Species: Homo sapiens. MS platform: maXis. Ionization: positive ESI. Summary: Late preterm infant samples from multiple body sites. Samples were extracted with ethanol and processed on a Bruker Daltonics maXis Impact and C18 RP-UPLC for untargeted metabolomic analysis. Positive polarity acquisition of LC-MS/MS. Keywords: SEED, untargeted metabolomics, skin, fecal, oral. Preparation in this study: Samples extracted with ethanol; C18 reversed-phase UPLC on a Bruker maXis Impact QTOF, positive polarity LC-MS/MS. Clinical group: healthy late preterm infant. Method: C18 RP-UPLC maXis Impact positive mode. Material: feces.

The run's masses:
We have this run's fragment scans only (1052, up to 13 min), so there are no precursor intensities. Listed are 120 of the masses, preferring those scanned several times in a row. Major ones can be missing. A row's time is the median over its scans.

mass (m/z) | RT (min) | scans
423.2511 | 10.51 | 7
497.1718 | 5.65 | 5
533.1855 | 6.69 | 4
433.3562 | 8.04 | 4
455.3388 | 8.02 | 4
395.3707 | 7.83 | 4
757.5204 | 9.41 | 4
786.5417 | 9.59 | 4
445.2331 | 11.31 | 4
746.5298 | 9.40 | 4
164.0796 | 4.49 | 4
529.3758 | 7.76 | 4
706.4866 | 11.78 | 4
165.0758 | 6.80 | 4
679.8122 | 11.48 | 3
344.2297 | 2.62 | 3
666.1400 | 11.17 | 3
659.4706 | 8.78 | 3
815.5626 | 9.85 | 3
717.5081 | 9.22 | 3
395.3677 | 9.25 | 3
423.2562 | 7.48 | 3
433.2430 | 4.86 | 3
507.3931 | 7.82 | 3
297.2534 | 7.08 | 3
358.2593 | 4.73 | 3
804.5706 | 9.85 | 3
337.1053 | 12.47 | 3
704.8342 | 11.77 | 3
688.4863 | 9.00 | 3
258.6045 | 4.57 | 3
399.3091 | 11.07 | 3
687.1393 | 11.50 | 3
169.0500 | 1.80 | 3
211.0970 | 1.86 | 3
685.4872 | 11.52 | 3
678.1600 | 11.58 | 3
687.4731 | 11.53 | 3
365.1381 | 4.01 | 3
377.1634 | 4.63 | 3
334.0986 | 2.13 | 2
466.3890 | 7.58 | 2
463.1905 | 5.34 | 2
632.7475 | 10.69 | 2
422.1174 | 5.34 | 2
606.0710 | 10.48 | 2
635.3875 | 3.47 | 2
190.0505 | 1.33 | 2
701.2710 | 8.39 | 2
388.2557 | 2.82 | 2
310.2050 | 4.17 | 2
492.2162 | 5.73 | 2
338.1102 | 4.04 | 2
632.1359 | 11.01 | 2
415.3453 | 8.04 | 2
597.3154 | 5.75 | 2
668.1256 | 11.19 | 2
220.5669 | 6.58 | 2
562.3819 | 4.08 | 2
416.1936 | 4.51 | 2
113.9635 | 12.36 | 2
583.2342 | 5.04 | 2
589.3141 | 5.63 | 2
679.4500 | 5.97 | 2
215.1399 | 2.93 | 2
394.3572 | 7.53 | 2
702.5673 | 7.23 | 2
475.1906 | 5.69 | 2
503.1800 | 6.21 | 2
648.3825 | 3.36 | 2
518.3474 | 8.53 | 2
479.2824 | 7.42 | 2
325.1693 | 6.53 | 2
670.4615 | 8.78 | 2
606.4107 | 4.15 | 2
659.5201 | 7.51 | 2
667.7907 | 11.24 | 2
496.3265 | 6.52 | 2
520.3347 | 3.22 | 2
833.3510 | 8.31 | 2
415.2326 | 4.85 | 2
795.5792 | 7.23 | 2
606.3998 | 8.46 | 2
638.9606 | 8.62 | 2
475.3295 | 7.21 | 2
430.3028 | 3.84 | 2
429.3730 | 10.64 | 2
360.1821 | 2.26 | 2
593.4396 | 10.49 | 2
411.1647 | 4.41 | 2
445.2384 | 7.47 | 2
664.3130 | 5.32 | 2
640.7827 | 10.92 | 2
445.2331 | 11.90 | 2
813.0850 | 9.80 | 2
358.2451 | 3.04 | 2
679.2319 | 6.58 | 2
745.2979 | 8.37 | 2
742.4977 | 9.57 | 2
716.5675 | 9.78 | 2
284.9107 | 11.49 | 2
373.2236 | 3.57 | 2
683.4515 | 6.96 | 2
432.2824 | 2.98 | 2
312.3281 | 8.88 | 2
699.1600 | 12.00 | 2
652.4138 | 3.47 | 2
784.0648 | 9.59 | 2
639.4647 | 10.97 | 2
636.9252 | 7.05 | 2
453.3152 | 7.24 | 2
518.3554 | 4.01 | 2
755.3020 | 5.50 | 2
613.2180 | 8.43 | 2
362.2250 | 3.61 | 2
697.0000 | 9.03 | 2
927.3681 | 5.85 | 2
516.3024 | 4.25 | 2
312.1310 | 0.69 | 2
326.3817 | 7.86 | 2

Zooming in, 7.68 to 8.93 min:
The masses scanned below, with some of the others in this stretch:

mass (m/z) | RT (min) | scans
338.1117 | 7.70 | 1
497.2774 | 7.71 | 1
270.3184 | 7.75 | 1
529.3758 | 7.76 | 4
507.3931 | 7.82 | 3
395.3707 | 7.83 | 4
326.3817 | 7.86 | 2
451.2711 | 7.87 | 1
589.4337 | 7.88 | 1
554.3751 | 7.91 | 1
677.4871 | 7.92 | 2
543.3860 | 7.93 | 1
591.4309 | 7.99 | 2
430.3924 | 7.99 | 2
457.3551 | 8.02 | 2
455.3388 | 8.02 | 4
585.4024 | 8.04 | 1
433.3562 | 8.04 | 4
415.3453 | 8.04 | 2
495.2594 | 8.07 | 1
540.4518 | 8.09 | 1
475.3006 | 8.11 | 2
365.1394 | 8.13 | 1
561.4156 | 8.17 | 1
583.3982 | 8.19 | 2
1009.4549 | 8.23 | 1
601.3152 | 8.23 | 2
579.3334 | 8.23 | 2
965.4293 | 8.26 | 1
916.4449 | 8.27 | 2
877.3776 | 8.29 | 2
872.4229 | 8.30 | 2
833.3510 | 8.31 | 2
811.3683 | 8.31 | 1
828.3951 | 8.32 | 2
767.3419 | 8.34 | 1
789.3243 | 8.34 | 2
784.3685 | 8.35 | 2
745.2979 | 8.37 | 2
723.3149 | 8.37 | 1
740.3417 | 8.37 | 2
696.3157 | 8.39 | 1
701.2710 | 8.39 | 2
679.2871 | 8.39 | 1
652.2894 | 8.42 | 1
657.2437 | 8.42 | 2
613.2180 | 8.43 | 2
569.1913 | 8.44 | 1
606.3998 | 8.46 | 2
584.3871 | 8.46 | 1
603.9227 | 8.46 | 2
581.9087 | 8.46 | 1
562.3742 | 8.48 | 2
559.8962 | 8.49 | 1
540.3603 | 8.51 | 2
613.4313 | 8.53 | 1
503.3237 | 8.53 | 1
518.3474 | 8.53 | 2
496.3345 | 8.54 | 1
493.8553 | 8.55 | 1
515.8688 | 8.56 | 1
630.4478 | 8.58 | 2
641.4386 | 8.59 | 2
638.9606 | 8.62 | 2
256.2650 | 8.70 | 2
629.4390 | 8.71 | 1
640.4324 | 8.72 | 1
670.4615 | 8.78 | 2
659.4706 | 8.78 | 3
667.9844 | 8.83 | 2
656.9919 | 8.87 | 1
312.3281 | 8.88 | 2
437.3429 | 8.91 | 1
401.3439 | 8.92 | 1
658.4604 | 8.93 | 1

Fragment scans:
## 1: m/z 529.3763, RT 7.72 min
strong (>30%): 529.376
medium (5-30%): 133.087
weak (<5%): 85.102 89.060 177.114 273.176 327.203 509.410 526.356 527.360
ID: Fragments with one fitting formula: 133.087 C6H13O3+, 89.060 C4H9O2+, 85.102 C6H13+.

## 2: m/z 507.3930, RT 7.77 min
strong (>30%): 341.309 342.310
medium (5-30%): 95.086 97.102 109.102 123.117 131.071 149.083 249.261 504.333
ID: Fragments with one fitting formula: 123.117 C9H15+, 109.102 C8H13+, 97.102 C7H13+, 95.086 C7H11+. Ranked ion formulas (unconfirmed): C28H51N4O4+, score 0.17.

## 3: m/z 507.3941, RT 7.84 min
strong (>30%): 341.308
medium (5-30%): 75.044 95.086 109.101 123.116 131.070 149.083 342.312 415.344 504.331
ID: Fragments with one fitting formula: 109.101 C8H13+, 95.086 C7H11+, 75.044 C3H7O2+.

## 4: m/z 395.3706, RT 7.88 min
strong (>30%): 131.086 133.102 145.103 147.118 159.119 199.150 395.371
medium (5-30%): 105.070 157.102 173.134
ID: Ion formula probably C29H47+. (p = 0.88). Class: Steroids and steroid derivatives.
Chance of each structure: Ikshusterol, CCC(CCC(C)C1CCC2C3C(O)C=C4CC(O)CCC4(C)C3CCC12C)C(C)C as [M+H-2H2O]+, p=0.19 | Stigmast-4-ene-3,6-diol, CCC(CCC(C)C1CCC2C3CC(O)C4=CC(O)CCC4(C)C3CCC12C)C(C)C as [M+H-2H2O]+, p=0.04 | CCC(CCC(C)C1CCC2C3C=CC4=CC=CCC4(C)C3CCC12C)C(C)C as [M+H]+, p=0.04 | not listed, p=0.73
Annotated peaks: 395.371 C29H47+ (precursor) | 157.102 C12H13+ | 147.118 C11H15+ | 133.102 C10H13+ | 131.086 C10H11+ | 105.070 C8H9+

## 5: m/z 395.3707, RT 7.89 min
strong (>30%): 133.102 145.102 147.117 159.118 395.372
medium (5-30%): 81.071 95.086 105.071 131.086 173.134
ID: Fragments with one fitting formula: 173.134 C13H17+, 159.118 C12H15+, 147.117 C11H15+, 145.102 C11H13+, 133.102 C10H13+, 131.086 C10H11+, 105.071 C8H9+, 95.086 C7H11+, 81.071 C6H9+. Ranked ion formulas (unconfirmed): C29H47+, score 0.20.

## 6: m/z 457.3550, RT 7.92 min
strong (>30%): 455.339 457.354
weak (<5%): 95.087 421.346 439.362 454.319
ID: Ion formula probably C24H50NaO6+. Another ion of the same compound would help confirm this.

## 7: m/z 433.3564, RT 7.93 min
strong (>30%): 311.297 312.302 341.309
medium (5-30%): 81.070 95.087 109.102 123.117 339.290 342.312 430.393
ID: Fragments with one fitting formula: 123.117 C9H15+, 109.102 C8H13+, 95.087 C7H11+, 81.070 C6H9+. Ranked ion formulas (unconfirmed): C25H45N4O2+, score 0.43.

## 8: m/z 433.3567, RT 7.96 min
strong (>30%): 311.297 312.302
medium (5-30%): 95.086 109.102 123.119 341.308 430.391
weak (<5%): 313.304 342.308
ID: Fragments with one fitting formula: 109.102 C8H13+, 95.086 C7H11+. Ranked ion formulas (unconfirmed): C24H49O6+, score 0.10.

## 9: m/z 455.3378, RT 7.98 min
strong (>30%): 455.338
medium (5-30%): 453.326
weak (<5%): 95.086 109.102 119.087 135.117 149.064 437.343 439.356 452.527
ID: Fragments with one fitting formula: 135.117 C10H15+, 119.087 C9H11+, 109.102 C8H13+, 95.086 C7H11+.

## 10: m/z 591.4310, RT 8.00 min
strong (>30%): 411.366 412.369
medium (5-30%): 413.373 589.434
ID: C35H59O7+; most likely C35H58O7 as [M+H]+. No structure assigned.

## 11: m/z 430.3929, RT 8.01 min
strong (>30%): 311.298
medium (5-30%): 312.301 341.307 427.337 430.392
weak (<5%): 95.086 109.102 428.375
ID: Composition C25H52NO4+; not identified further. Some main peaks are unassigned, so the spectrum may be mixed.

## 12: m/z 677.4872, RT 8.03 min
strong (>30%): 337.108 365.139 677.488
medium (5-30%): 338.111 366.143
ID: Ion formula probably C34H70NaO11+. Another ion of the same compound would help confirm this.

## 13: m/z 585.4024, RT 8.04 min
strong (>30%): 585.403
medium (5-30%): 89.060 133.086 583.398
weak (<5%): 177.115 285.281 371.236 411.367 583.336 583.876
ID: Fragments with one fitting formula: 89.060 C4H9O2+.

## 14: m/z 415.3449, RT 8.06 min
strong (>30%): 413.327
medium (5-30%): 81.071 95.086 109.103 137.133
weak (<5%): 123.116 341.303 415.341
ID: Ranked ion formulas (unconfirmed): C24H47O5+, score 0.53; C25H43N4O+, score 0.12. Top candidate: [M+H]+ of C24H46O5. If C24H47O5+: fragment formulas: 341.303 C21H41O3+, 137.133 C10H17+, 123.116 C9H15+, 109.103 C8H13+, 95.086 C7H11+, 81.071 C6H9+.

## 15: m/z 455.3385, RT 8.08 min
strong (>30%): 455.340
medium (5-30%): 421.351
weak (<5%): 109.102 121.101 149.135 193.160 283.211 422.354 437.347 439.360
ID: Ion formula probably C27H51OS2+. (p = 0.61).
Chance of each structure for C27H50OS2 [M+H]+: C=CCCCCCCS12CC13CCCCCCC1C(C3)S1(CCCCCCCC)O2, p=0.40 | not listed, p=0.60
Annotated peaks: 455.340 C27H51OS2+ (precursor) | 421.351 C27H49OS+ (H2S lost) | 283.211 C17H31OS+ | 193.160 C13H21O+ | 121.101 C9H13+ | 109.102 C8H13+

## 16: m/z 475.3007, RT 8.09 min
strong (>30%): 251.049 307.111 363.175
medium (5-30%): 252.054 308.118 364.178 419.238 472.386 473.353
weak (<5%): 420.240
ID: C28H44O4P+; most likely C28H43O4P as [M+H]+. No structure assigned. (p = 0.90). Class: Organic phosphoric acids and derivatives.
Annotated peaks: 419.238 C24H36O4P+ (C4H8 lost) | 363.175 C20H28O4P+ | 307.111 C16H20O4P+

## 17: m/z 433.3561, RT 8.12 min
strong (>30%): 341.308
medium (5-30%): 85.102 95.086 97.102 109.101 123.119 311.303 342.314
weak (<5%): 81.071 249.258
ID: Composition C24H49O6+; not identified further. This scan alone may not settle the call.

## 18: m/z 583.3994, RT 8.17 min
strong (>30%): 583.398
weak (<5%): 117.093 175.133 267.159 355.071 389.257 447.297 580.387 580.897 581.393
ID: Not annotated.

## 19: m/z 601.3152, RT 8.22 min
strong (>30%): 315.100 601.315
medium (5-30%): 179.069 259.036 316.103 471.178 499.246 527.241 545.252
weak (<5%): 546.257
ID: C28H51NaO10P+; most likely C28H51O10P as [M+Na]+. No structure assigned. This scan alone may not settle the call. (p = 0.78).
Annotated peaks: 601.315 C28H51NaO10P+ (precursor) | 545.252 C24H43NaO10P+ (C4H8 lost) | 527.241 C24H41NaO9P+ (C4H10O lost) | 471.178 C20H33NaO9P+

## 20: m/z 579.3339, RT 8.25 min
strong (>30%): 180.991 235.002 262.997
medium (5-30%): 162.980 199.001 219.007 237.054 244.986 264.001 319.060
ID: Comes out with scan 19, and together they fit one molecule, C28H51O10P, as [M+Na]+ there and [M+H]+ here. So this ion is probably C28H52O10P+.

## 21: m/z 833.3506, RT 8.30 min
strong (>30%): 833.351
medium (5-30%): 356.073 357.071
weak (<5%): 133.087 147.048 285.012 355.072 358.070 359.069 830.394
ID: Fragments with one fitting formula: 133.087 C6H13O3+.

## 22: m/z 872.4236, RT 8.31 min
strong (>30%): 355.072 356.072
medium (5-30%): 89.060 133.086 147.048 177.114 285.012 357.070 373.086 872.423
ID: Likely siloxane background ion. (p = 0.95)

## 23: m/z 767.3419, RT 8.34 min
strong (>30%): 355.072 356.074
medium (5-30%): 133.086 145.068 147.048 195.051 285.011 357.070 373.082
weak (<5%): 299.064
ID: Likely siloxane background ion. (p = 0.95)

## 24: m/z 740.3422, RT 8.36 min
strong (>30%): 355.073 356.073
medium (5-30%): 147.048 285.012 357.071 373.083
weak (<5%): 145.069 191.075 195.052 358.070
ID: Likely siloxane background ion. (p = 0.95)

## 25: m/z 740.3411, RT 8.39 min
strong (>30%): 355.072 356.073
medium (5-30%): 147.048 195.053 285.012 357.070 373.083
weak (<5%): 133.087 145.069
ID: Likely siloxane background ion. (p = 0.95)

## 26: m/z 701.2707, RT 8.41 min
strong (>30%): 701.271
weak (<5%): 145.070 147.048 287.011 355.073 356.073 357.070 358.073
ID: Unknown.

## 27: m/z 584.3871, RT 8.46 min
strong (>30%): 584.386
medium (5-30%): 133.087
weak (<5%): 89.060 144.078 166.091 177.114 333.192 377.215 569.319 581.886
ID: Fragments with one fitting formula: 89.060 C4H9O2+.

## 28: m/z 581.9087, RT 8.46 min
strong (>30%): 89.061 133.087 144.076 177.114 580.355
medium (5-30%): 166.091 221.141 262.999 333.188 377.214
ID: Fragments with one fitting formula: 89.061 C4H9O2+.

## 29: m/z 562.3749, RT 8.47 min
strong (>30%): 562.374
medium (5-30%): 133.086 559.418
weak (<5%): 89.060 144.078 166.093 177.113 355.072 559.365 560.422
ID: Fragments with one fitting formula: 89.060 C4H9O2+.

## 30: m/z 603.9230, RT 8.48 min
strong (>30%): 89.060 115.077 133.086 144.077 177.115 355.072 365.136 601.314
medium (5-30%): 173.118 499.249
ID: Fragments with one fitting formula: 115.077 C6H11O2+, 89.060 C4H9O2+.

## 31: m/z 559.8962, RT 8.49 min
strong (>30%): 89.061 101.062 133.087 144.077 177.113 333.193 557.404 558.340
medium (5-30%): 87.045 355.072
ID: Fragments with one fitting formula: 89.061 C4H9O2+, 87.045 C4H7O2+.

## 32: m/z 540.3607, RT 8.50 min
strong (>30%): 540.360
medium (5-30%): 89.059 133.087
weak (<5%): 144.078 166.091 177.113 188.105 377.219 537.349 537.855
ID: Fragments with one fitting formula: 89.059 C4H9O2+.

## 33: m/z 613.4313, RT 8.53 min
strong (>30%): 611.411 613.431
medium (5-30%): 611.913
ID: Composition C32H62NaO9+; not identified further. Another ion of the same compound would help confirm this.

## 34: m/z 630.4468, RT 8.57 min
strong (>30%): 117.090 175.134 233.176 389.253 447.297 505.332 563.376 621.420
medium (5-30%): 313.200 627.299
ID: Unassigned.

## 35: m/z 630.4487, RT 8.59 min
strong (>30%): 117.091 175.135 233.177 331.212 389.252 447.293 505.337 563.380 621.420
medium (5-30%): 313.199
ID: Not annotated.

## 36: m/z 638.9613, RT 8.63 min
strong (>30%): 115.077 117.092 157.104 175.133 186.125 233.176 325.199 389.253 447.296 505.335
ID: Fragments with one fitting formula: 117.092 C6H13O2+.

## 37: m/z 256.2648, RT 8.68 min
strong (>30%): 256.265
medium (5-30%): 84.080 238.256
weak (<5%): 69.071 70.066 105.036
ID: C16H34NO+; most likely C16H33NO as [M+H]+. No structure assigned. (p = 0.84).
Annotated peaks: 256.265 C16H34NO+ (precursor) | 84.080 C5H10N+ | 70.066 C4H8N+ | 69.071 C5H9+

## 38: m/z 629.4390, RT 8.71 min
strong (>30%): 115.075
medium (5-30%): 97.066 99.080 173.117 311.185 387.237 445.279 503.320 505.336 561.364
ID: Ion formula probably C36H62NaO7+. This scan alone may not settle the call. (p = 0.63).
Annotated peaks: 173.117 C9H17O3+ | 115.075 C6H11O2+ | 99.080 C6H11O+ | 97.066 C6H9O+

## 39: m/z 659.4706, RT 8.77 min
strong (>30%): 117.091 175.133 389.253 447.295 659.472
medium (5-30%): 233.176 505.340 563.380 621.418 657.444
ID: Ranked ion formulas (unconfirmed): C36H67O10+, score 0.09.

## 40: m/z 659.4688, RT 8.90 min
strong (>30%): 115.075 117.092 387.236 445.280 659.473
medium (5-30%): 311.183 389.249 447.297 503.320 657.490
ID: Fragments with one fitting formula: 117.092 C6H13O2+.

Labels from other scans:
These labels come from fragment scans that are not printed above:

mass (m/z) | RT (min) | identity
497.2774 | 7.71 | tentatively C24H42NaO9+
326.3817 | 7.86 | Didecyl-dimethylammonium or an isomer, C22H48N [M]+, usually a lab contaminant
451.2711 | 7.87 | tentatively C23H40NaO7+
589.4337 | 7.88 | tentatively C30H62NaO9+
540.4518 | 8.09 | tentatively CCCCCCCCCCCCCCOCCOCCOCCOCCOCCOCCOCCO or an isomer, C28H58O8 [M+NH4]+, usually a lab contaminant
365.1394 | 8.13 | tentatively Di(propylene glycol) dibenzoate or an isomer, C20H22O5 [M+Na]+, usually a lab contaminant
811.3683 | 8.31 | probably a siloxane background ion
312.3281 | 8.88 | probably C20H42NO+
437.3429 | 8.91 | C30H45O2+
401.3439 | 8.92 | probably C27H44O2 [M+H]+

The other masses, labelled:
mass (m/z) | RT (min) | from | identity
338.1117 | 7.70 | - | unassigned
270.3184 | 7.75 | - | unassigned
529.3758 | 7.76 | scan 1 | unassigned
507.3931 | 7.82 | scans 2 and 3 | unassigned
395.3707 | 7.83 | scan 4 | tentatively C29H47+
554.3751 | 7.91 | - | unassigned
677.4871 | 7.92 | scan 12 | tentatively C34H70NaO11+
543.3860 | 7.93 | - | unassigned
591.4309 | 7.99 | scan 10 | probably C35H58O7 [M+H]+
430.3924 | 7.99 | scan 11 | probably C25H52NO4+ (the spectrum may be mixed)
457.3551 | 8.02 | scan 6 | tentatively C24H50NaO6+
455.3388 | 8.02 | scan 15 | tentatively C27H51OS2+
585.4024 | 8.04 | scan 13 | unassigned
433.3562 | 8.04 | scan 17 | probably C24H49O6+
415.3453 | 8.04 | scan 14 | unassigned
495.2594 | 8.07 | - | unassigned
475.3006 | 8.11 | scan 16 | probably C28H43O4P [M+H]+
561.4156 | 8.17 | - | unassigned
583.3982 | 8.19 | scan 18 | unassigned
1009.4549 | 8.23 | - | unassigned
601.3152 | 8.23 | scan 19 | probably C28H51O10P [M+Na]+
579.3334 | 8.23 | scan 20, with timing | probably [M+H]+ of the molecule that gives 601.3152 (C28H51O10P)
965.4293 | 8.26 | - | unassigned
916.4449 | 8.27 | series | probably an ethoxylated polymer, in a series with steps of C2H4O
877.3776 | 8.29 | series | probably an ethoxylated polymer, in a series with steps of C2H4O
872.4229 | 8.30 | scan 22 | probably a siloxane background ion, in a PEG-type series, so probably a contaminant
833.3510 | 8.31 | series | probably an ethoxylated polymer, in a series with steps of C2H4O
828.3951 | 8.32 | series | probably an ethoxylated polymer, in a series with steps of C2H4O
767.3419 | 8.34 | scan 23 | probably a siloxane background ion
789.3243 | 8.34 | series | probably an ethoxylated polymer, in a series with steps of C2H4O
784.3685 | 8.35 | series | probably an ethoxylated polymer, in a series with steps of C2H4O
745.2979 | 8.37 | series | probably an ethoxylated polymer, in a series with steps of C2H4O
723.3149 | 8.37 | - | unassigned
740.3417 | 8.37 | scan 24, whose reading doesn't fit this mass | probably an ethoxylated polymer, in a series with steps of C2H4O
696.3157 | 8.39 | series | probably an ethoxylated polymer, in a series with steps of C2H4O
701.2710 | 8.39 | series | probably an ethoxylated polymer, in a series with steps of C2H4O
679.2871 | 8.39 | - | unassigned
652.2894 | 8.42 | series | probably an ethoxylated polymer, in a series with steps of C2H4O
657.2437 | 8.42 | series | probably an ethoxylated polymer, in a series with steps of C2H4O
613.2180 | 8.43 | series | probably an ethoxylated polymer, in a series with steps of C2H4O
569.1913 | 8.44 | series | probably an ethoxylated polymer, in a series with steps of C2H4O
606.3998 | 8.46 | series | probably an ethoxylated polymer, in a series with steps of C2H4O
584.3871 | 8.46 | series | probably an ethoxylated polymer, in a series with steps of C2H4O
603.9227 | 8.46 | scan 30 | unassigned
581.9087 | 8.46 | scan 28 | unassigned
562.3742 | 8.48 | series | probably an ethoxylated polymer, in a series with steps of C2H4O
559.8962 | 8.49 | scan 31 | unassigned
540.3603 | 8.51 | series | probably an ethoxylated polymer, in a series with steps of C2H4O
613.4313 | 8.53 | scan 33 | probably C32H62NaO9+
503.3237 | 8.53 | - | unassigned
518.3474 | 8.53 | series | probably an ethoxylated polymer, in a series with steps of C2H4O
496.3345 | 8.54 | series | probably an ethoxylated polymer, in a series with steps of C2H4O
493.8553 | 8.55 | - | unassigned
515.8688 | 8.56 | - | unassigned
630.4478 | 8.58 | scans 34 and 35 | unassigned
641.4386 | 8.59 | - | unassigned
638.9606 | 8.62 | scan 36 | unassigned
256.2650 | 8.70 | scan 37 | probably C16H33NO [M+H]+
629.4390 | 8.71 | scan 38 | tentatively C36H62NaO7+
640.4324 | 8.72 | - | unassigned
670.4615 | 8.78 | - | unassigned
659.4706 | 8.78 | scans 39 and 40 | unassigned
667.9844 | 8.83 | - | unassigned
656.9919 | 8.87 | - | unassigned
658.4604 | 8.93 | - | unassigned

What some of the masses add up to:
- At 8.23 min, 2 masses probably come from one molecule, C28H51O10P: 601.3152 [M+Na]+ and 579.3334 [M+H]+.